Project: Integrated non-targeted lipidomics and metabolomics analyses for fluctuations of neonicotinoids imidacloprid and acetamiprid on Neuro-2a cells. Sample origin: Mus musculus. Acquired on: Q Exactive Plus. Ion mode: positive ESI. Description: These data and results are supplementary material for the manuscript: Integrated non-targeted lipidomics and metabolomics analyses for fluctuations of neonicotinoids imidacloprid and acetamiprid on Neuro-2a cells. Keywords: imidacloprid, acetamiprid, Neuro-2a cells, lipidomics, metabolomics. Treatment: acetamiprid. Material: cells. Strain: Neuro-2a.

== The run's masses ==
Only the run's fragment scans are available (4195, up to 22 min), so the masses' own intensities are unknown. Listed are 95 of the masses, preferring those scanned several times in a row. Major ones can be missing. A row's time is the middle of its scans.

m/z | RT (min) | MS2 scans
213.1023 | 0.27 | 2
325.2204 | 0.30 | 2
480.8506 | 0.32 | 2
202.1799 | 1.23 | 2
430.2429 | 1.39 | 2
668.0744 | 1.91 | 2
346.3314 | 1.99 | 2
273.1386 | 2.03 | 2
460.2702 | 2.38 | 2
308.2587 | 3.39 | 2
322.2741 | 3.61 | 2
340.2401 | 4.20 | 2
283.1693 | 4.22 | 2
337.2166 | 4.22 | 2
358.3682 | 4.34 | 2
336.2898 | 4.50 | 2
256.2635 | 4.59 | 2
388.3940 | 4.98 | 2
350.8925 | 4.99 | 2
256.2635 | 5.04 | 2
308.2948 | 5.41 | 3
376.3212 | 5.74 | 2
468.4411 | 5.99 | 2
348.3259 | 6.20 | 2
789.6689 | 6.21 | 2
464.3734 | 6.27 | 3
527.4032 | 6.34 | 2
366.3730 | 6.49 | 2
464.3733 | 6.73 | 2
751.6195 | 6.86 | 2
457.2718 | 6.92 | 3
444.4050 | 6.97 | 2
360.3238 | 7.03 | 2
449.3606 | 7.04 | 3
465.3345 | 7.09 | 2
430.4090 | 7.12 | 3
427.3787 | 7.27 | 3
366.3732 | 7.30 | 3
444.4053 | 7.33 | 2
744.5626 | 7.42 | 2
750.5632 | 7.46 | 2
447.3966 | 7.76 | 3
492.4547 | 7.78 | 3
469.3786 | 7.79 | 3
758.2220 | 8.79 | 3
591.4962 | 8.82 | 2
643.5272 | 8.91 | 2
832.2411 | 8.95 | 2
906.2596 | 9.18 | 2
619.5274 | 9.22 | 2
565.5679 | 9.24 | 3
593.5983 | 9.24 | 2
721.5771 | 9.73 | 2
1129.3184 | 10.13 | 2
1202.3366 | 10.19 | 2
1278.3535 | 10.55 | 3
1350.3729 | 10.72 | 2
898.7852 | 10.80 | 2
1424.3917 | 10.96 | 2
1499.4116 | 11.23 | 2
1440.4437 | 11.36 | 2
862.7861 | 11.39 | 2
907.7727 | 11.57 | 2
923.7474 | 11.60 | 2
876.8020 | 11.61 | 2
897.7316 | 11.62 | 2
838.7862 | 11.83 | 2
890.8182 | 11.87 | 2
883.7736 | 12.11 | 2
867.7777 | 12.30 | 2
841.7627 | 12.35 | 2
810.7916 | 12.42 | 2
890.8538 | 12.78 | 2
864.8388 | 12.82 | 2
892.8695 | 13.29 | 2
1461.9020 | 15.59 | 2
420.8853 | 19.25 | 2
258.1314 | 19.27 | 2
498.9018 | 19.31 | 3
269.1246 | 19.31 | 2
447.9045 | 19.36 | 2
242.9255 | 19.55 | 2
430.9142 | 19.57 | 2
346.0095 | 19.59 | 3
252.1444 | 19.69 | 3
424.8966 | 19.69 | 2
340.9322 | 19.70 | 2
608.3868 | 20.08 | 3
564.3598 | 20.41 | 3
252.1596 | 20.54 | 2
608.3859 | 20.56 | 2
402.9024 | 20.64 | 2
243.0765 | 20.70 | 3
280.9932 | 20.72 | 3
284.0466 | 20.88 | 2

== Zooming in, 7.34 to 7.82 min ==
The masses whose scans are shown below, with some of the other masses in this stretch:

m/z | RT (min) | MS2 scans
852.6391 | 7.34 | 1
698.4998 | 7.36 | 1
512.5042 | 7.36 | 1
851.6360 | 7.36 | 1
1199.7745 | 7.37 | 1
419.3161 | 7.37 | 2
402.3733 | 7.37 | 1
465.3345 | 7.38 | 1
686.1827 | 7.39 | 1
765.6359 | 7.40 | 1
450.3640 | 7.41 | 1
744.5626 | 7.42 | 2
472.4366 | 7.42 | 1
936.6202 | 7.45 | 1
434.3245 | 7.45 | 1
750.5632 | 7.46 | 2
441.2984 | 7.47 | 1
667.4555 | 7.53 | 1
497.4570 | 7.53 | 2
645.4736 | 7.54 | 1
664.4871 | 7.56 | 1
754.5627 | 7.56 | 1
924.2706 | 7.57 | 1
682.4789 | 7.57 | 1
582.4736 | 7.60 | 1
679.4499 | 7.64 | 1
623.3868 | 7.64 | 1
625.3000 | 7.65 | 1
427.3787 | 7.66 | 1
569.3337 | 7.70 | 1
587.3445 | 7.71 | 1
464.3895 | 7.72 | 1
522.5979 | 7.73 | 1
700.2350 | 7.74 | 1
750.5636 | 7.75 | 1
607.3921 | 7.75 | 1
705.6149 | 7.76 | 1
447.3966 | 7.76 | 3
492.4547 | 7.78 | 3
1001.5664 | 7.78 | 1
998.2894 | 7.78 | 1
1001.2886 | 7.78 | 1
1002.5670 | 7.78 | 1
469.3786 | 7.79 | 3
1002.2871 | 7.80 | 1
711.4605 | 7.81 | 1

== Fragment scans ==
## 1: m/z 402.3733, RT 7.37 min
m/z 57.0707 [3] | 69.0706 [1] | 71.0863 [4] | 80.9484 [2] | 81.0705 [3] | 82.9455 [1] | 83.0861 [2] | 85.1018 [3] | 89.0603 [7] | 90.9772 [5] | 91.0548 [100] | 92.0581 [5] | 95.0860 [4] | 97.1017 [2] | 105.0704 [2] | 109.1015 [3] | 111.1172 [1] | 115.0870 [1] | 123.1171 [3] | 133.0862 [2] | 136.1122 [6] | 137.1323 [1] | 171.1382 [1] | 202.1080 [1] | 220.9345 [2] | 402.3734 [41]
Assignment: Ranked ion formulas (unconfirmed): C27H48NO+, score 0.81. Top candidate: [M+H]+ of C27H47NO. Under C27H48NO+: fragments: 136.1122 C9H14N+, 91.0548 C7H7+. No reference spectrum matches.

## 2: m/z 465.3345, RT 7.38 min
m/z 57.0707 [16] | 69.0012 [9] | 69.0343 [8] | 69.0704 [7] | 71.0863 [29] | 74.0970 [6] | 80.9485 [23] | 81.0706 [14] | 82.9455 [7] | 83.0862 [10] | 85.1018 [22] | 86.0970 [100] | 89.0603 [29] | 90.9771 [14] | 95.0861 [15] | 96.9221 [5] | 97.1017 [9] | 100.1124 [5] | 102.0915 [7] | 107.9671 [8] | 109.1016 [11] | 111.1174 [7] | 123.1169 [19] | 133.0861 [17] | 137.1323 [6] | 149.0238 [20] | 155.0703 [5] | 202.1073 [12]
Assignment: Small ions: 133.0861 C6H13O3+, 111.1174 C8H15+, 109.1016 C8H13+, 102.0915 C5H12NO+, 100.1124 C6H14N+, 97.1017 C7H13+, 95.0861 C7H11+, 89.0603 C4H9O2+, 86.0970 C5H12N+, 85.1018 C6H13+, 83.0862 C6H11+, 81.0706 C6H9+, 74.0970 C4H12N+, 71.0863 C5H11+, 69.0704 C5H9+. Formula: undetermined. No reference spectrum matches.

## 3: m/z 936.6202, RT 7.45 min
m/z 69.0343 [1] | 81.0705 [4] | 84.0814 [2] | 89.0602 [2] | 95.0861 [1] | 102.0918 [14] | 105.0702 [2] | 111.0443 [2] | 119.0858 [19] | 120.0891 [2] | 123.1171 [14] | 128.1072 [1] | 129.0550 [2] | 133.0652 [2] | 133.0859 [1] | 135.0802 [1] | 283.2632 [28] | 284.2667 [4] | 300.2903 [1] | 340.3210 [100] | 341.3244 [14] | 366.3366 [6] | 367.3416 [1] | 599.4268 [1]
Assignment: Small ions: 119.0858 C9H11+, 102.0918 C5H12NO+. Formula: undetermined. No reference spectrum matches.

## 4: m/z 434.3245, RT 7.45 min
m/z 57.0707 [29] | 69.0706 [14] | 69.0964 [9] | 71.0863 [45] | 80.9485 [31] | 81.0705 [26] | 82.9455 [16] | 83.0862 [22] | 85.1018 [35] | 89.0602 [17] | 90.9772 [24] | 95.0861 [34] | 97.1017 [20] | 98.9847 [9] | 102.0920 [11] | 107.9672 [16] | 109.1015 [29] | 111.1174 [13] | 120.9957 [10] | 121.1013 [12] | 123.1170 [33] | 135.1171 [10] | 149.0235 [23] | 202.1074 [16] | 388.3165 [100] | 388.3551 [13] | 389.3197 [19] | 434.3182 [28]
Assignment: Small ions: 135.1171 C10H15+, 121.1013 C9H13+, 111.1174 C8H15+, 109.1015 C8H13+, 102.0920 C5H12NO+, 97.1017 C7H13+, 95.0861 C7H11+, 89.0602 C4H9O2+, 85.1018 C6H13+, 83.0862 C6H11+, 81.0705 C6H9+, 69.0706 C5H9+. Formula: undetermined. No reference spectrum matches.

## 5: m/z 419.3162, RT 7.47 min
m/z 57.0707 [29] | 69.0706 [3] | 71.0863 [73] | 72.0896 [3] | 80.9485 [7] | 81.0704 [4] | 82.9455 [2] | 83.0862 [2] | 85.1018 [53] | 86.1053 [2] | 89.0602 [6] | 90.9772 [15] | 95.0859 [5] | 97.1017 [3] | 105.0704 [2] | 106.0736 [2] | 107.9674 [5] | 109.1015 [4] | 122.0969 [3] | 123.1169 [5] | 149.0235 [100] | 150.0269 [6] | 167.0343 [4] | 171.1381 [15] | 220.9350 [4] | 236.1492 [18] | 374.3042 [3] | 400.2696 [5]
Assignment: Ranked ion formulas (unconfirmed): C26H43O4+, score 0.62. Under C26H43O4+: fragments: 171.1381 C10H19O2+, 167.0343 C8H7O4+, 149.0235 C8H5O3+, 95.0859 C7H11+, 85.1018 C6H13+, 71.0863 C5H11+, 57.0707 C4H9+. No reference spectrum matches.

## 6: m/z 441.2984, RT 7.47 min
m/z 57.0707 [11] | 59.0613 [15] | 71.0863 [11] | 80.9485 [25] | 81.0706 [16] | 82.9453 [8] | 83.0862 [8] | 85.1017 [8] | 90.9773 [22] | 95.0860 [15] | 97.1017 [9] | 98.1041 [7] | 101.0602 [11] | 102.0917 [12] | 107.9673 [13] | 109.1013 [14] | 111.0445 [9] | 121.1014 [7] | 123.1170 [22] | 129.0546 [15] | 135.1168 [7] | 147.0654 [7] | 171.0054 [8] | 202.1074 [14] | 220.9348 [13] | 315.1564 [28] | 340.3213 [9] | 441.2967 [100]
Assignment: Best ion formula, uncertain: C26H42NaO4+. This scan alone may not settle the call.
Chance of each structure for C26H42O4 [M+Na]+: Diisononyl phthalate, CC(C)CCCCCCOC(=O)c1ccccc1C(=O)OCCCCCCC(C)C, p=0.24; Dinonyl phthalate, CCCCCCCCCOC(=O)c1ccccc1C(=O)OCCCCCCCCC, p=0.03; Bis(3,5,5-trimethylhexyl) phthalate, CC(CCOC(=O)c1ccccc1C(=O)OCCC(C)CC(C)(C)C)CC(C)(C)C, p=0.03; not listed, p=0.70
Peaks: 57.0707 C4H9+; 71.0863 C5H11+; 81.0706 C6H9+; 83.0862 C6H11+; 85.1017 C6H13+; 95.0860 C7H11+; 97.1017 C7H13+; 101.0602 C5H9O2+; 109.1013 C8H13+; 111.0445 C6H7O2+; 121.1014 C9H13+; 129.0546 C6H9O3+; 135.1168 C10H15+; 147.0654 C6H11O4+; 441.2967 C26H42NaO4+ precursor

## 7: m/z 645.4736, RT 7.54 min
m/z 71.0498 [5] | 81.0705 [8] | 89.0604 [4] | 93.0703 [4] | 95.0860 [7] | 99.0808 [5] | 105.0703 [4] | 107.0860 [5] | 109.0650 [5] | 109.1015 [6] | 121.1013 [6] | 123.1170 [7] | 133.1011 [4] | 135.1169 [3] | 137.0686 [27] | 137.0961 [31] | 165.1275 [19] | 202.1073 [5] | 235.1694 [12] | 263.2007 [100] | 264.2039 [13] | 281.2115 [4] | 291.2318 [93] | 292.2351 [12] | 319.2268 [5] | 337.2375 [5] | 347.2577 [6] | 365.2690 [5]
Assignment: C39H65O7+; most likely C39H64O7 as [M+H]+. No structure assigned.
Peaks: 71.0498 C4H7O+; 81.0705 C6H9+; 95.0860 C7H11+; 99.0808 C6H11O+; 107.0860 C8H11+; 109.0650 C7H9O+; 109.1015 C8H13+; 121.1013 C9H13+; 137.0961 C9H13O+; 165.1275 C11H17O+; 235.1694 C15H23O2+; 263.2007 C17H27O2+; 291.2318 C19H31O2+; 319.2268 C20H31O3+; 337.2375 C20H33O4+; 365.2690 C22H37O4+

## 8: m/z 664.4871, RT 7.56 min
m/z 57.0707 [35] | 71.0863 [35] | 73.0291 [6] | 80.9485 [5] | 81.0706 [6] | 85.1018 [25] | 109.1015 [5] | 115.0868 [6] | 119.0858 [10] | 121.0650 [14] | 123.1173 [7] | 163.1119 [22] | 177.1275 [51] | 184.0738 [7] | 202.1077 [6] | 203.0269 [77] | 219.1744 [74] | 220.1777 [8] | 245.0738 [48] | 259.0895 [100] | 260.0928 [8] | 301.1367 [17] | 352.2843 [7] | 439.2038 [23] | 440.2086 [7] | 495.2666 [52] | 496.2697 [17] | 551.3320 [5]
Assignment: Small ions: 163.1119 C11H15O+, 121.0650 C8H9O+, 119.0858 C9H11+, 115.0868 C5H11N2O+, 109.1015 C8H13+, 85.1018 C6H13+, 81.0706 C6H9+, 73.0291 C3H5O2+, 71.0863 C5H11+. Formula: undetermined. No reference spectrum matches.

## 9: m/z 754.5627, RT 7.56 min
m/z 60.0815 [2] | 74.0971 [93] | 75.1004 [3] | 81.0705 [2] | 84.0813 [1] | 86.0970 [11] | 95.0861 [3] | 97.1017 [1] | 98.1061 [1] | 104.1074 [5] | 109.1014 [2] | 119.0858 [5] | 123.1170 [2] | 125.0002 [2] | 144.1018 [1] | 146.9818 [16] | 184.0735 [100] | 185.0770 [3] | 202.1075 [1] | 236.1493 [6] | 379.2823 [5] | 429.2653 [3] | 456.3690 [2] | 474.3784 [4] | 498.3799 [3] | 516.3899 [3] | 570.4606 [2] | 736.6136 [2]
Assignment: Level 3: DGTS 36:7 | C46H75NO7 | [M+H]+.
Peaks: 74.0971 C4H12N+; 119.0858 C9H11+; 236.1493 C10H22NO5+

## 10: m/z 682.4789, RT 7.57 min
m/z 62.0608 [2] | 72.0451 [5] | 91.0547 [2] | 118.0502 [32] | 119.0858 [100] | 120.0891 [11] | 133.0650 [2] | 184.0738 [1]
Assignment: Small ions: 119.0858 C9H11+, 118.0502 C4H8NO3+, 72.0451 C3H6NO+. Ranked ion formulas (unconfirmed): C38H69NO7P+, score 0.33. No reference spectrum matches.

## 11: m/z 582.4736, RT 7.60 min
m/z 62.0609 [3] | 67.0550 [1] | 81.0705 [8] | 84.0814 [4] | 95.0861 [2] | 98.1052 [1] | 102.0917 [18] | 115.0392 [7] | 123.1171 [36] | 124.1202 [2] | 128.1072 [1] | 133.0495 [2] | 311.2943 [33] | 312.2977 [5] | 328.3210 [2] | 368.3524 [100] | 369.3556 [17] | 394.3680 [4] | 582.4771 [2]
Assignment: The ion is C34H64NO6+.
Peaks: 81.0705 C6H9+; 102.0917 C5H12NO+; 115.0392 C5H7O3+; 311.2943 C20H39O2+; 368.3524 C23H46NO2+; 394.3680 C25H48NO2+; 582.4771 C34H64NO6+ precursor

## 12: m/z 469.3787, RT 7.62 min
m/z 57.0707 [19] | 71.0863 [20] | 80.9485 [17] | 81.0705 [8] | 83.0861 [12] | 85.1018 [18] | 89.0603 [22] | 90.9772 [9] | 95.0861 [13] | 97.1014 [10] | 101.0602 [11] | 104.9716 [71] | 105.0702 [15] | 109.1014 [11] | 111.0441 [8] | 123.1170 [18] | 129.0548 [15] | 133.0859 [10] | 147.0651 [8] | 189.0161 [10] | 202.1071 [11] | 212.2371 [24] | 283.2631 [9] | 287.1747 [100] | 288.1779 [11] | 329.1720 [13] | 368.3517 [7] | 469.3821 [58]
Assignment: C26H55NaO3P+; most likely C26H55O3P as [M+Na]+. No structure assigned. This scan alone may not settle the call.
Chance of each structure for C26H55O3P [M+Na]+: ditridecyl hydrogen phosphite, CCCCCCCCCCCCCOP(O)OCCCCCCCCCCCCC, p=0.24; bis(11-methyldodecyl) hydrogen phosphite, CC(C)CCCCCCCCCCOP(O)OCCCCCCCCCCC(C)C, p=0.08; not listed, p=0.68
Peaks: 57.0707 C4H9+; 71.0863 C5H11+; 81.0705 C6H9+; 83.0861 C6H11+; 85.1018 C6H13+; 95.0861 C7H11+; 97.1014 C7H13+; 104.9716 H3NaO3P+; 105.0702 C8H9+; 109.1014 C8H13+; 287.1747 C13H29NaO3P+; 469.3821 C26H55NaO3P+ precursor

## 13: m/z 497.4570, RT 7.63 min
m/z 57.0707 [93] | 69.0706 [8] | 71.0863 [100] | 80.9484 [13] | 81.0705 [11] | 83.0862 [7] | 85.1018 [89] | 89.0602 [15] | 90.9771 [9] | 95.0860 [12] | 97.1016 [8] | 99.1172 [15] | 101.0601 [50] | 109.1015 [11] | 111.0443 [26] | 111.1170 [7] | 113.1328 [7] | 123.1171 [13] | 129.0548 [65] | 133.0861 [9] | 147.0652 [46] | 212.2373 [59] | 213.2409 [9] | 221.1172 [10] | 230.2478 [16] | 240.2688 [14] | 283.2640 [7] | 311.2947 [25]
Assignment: Small ions: 133.0861 C6H13O3+, 129.0548 C6H9O3+, 113.1328 C8H17+, 111.1170 C8H15+, 111.0443 C6H7O2+, 109.1015 C8H13+, 101.0601 C5H9O2+, 99.1172 C7H15+, 97.1016 C7H13+, 95.0860 C7H11+, 89.0602 C4H9O2+, 85.1018 C6H13+, 83.0862 C6H11+, 81.0705 C6H9+, 71.0863 C5H11+, 69.0706 C5H9+. Formula: undetermined. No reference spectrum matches.

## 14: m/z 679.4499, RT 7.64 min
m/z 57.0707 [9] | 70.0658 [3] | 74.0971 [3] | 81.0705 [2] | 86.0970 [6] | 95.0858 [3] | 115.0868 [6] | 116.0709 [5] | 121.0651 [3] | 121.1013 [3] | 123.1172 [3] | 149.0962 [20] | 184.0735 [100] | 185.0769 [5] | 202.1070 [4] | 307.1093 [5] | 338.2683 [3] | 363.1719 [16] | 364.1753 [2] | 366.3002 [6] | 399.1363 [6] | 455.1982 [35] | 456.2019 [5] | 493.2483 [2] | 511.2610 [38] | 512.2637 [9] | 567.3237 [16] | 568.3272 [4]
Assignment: Small ions: 149.0962 C10H13O+, 116.0709 C5H10NO2+, 115.0868 C5H11N2O+, 86.0970 C5H12N+. Formula: undetermined. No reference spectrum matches.

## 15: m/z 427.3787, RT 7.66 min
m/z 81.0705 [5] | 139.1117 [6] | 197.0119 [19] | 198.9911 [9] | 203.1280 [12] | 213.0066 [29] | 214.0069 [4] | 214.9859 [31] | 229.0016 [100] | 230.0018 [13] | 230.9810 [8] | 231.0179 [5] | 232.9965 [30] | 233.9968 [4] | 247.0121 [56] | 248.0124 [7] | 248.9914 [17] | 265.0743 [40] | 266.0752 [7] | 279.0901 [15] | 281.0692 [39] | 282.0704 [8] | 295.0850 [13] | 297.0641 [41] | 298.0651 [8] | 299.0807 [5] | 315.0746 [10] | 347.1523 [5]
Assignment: Best ion formula, uncertain: C26H51O4+. This scan alone may not settle the call. Some main peaks are unassigned, so the spectrum may be mixed.

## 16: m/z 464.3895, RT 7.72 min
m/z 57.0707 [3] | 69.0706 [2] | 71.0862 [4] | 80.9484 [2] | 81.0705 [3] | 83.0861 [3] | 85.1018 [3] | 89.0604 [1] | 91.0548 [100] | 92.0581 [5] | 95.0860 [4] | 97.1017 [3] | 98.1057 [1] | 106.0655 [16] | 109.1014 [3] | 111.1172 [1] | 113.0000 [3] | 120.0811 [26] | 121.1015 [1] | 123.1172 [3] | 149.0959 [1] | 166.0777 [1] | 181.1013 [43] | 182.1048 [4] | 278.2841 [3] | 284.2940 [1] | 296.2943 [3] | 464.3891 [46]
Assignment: C32H50NO+; most likely C32H49NO as [M+H]+. No structure assigned.
Chance of each structure for C32H49NO [M+H]+: N,N-dibenzyloctadecanamide, CCCCCCCCCCCCCCCCCC(=O)N(Cc1ccccc1)Cc1ccccc1, p=0.47; N,N-dibenzyl-1-[(2R,3R)-3-pentadecyloxiran-2-yl]methanamine, CCCCCCCCCCCCCCCC1OC1CN(Cc1ccccc1)Cc1ccccc1, p=0.03; not listed, p=0.50
Peaks: 71.0862 C5H11+; 91.0548 C7H7+; 95.0860 C7H11+; 106.0655 C7H8N+; 120.0811 C8H10N+; 181.1013 C14H13+; 464.3891 C32H50NO+ precursor

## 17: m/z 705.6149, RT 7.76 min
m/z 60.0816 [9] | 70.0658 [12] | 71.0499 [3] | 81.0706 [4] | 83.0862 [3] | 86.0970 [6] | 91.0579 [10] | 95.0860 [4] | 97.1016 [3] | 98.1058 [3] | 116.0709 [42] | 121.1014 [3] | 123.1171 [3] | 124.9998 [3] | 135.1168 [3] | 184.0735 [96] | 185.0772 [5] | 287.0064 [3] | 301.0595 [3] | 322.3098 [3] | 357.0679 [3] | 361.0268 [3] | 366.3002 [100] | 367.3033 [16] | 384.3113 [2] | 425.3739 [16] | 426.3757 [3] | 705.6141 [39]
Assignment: Small ions: 116.0709 C5H10NO2+, 86.0970 C5H12N+, 70.0658 C4H8N+. Formula: undetermined. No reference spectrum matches.

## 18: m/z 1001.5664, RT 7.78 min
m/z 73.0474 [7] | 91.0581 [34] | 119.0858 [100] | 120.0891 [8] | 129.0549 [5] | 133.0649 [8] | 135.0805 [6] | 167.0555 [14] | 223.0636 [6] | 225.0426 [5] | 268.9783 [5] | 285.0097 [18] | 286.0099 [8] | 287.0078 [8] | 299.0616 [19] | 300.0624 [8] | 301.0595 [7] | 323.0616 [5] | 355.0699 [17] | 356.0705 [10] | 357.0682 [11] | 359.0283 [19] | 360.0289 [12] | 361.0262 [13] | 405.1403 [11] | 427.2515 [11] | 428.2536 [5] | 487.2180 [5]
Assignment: Small ions: 135.0805 C9H11O+, 119.0858 C9H11+. Formula: undetermined. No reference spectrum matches.

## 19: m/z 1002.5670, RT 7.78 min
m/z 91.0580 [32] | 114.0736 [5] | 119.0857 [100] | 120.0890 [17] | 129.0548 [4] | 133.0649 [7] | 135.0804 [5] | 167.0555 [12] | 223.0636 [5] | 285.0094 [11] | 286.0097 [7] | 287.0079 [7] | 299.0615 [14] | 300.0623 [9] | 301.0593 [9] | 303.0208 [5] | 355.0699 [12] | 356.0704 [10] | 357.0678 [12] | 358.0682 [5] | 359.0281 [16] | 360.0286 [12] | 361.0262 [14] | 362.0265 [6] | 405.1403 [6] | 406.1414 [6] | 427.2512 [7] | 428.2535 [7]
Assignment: Small ions: 135.0804 C9H11O+, 119.0857 C9H11+. Formula: undetermined. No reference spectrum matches.

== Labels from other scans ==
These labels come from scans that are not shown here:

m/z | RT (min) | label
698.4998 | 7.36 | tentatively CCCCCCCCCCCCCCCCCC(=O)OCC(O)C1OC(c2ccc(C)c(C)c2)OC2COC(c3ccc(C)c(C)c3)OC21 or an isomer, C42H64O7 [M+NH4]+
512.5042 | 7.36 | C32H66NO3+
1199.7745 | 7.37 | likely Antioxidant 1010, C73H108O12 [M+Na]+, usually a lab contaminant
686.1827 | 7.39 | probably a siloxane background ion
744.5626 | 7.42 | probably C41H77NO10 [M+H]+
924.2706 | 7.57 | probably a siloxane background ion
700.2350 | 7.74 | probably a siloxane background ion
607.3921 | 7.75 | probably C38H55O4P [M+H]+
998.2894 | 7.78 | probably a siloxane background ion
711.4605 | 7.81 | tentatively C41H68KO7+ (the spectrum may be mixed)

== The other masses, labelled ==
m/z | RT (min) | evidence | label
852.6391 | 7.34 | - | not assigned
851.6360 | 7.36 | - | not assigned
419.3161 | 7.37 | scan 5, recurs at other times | not assigned (perhaps background, or a peak's tail)
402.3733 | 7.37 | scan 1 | not assigned
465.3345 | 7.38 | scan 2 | not assigned
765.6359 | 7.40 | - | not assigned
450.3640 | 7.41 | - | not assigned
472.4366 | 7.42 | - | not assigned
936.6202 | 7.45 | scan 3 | not assigned
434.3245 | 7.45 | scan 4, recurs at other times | not assigned (perhaps background, or a peak's tail)
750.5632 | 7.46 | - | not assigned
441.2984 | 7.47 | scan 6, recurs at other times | tentatively C26H42NaO4+ (perhaps background, or a peak's tail)
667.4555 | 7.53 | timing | probably [M+Na]+ of the molecule that gives 645.4736 (C39H64O7)
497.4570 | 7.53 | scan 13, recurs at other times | not assigned (perhaps background, or a peak's tail)
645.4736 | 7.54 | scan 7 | probably C39H64O7 [M+H]+
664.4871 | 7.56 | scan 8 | not assigned
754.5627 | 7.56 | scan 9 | DGTS 36:7, C46H75NO7 [M+H]+
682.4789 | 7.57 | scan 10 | not assigned
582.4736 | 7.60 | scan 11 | C34H64NO6+
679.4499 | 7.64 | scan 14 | not assigned
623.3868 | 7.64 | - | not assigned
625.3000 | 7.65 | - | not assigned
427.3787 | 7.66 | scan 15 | tentatively C26H51O4+ (the spectrum may be mixed)
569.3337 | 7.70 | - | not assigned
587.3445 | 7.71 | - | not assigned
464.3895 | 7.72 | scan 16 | probably C32H49NO [M+H]+
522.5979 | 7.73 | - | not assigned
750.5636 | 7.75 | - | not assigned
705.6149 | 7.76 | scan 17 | not assigned
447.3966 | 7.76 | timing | probably [M+H]+ of the molecule that gives 469.3786 (C26H55O3P)
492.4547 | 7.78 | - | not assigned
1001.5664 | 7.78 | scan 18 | not assigned
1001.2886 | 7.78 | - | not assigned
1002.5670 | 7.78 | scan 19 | not assigned
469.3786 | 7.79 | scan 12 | probably C26H55O3P [M+Na]+
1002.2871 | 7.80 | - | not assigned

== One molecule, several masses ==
- At 7.54 min, 2 masses probably come from one molecule, C39H64O7: 645.4736 [M+H]+ and 667.4555 [M+Na]+.
- At 7.79 min, 2 masses probably come from one molecule, C26H55O3P: 469.3786 [M+Na]+ and 447.3966 [M+H]+.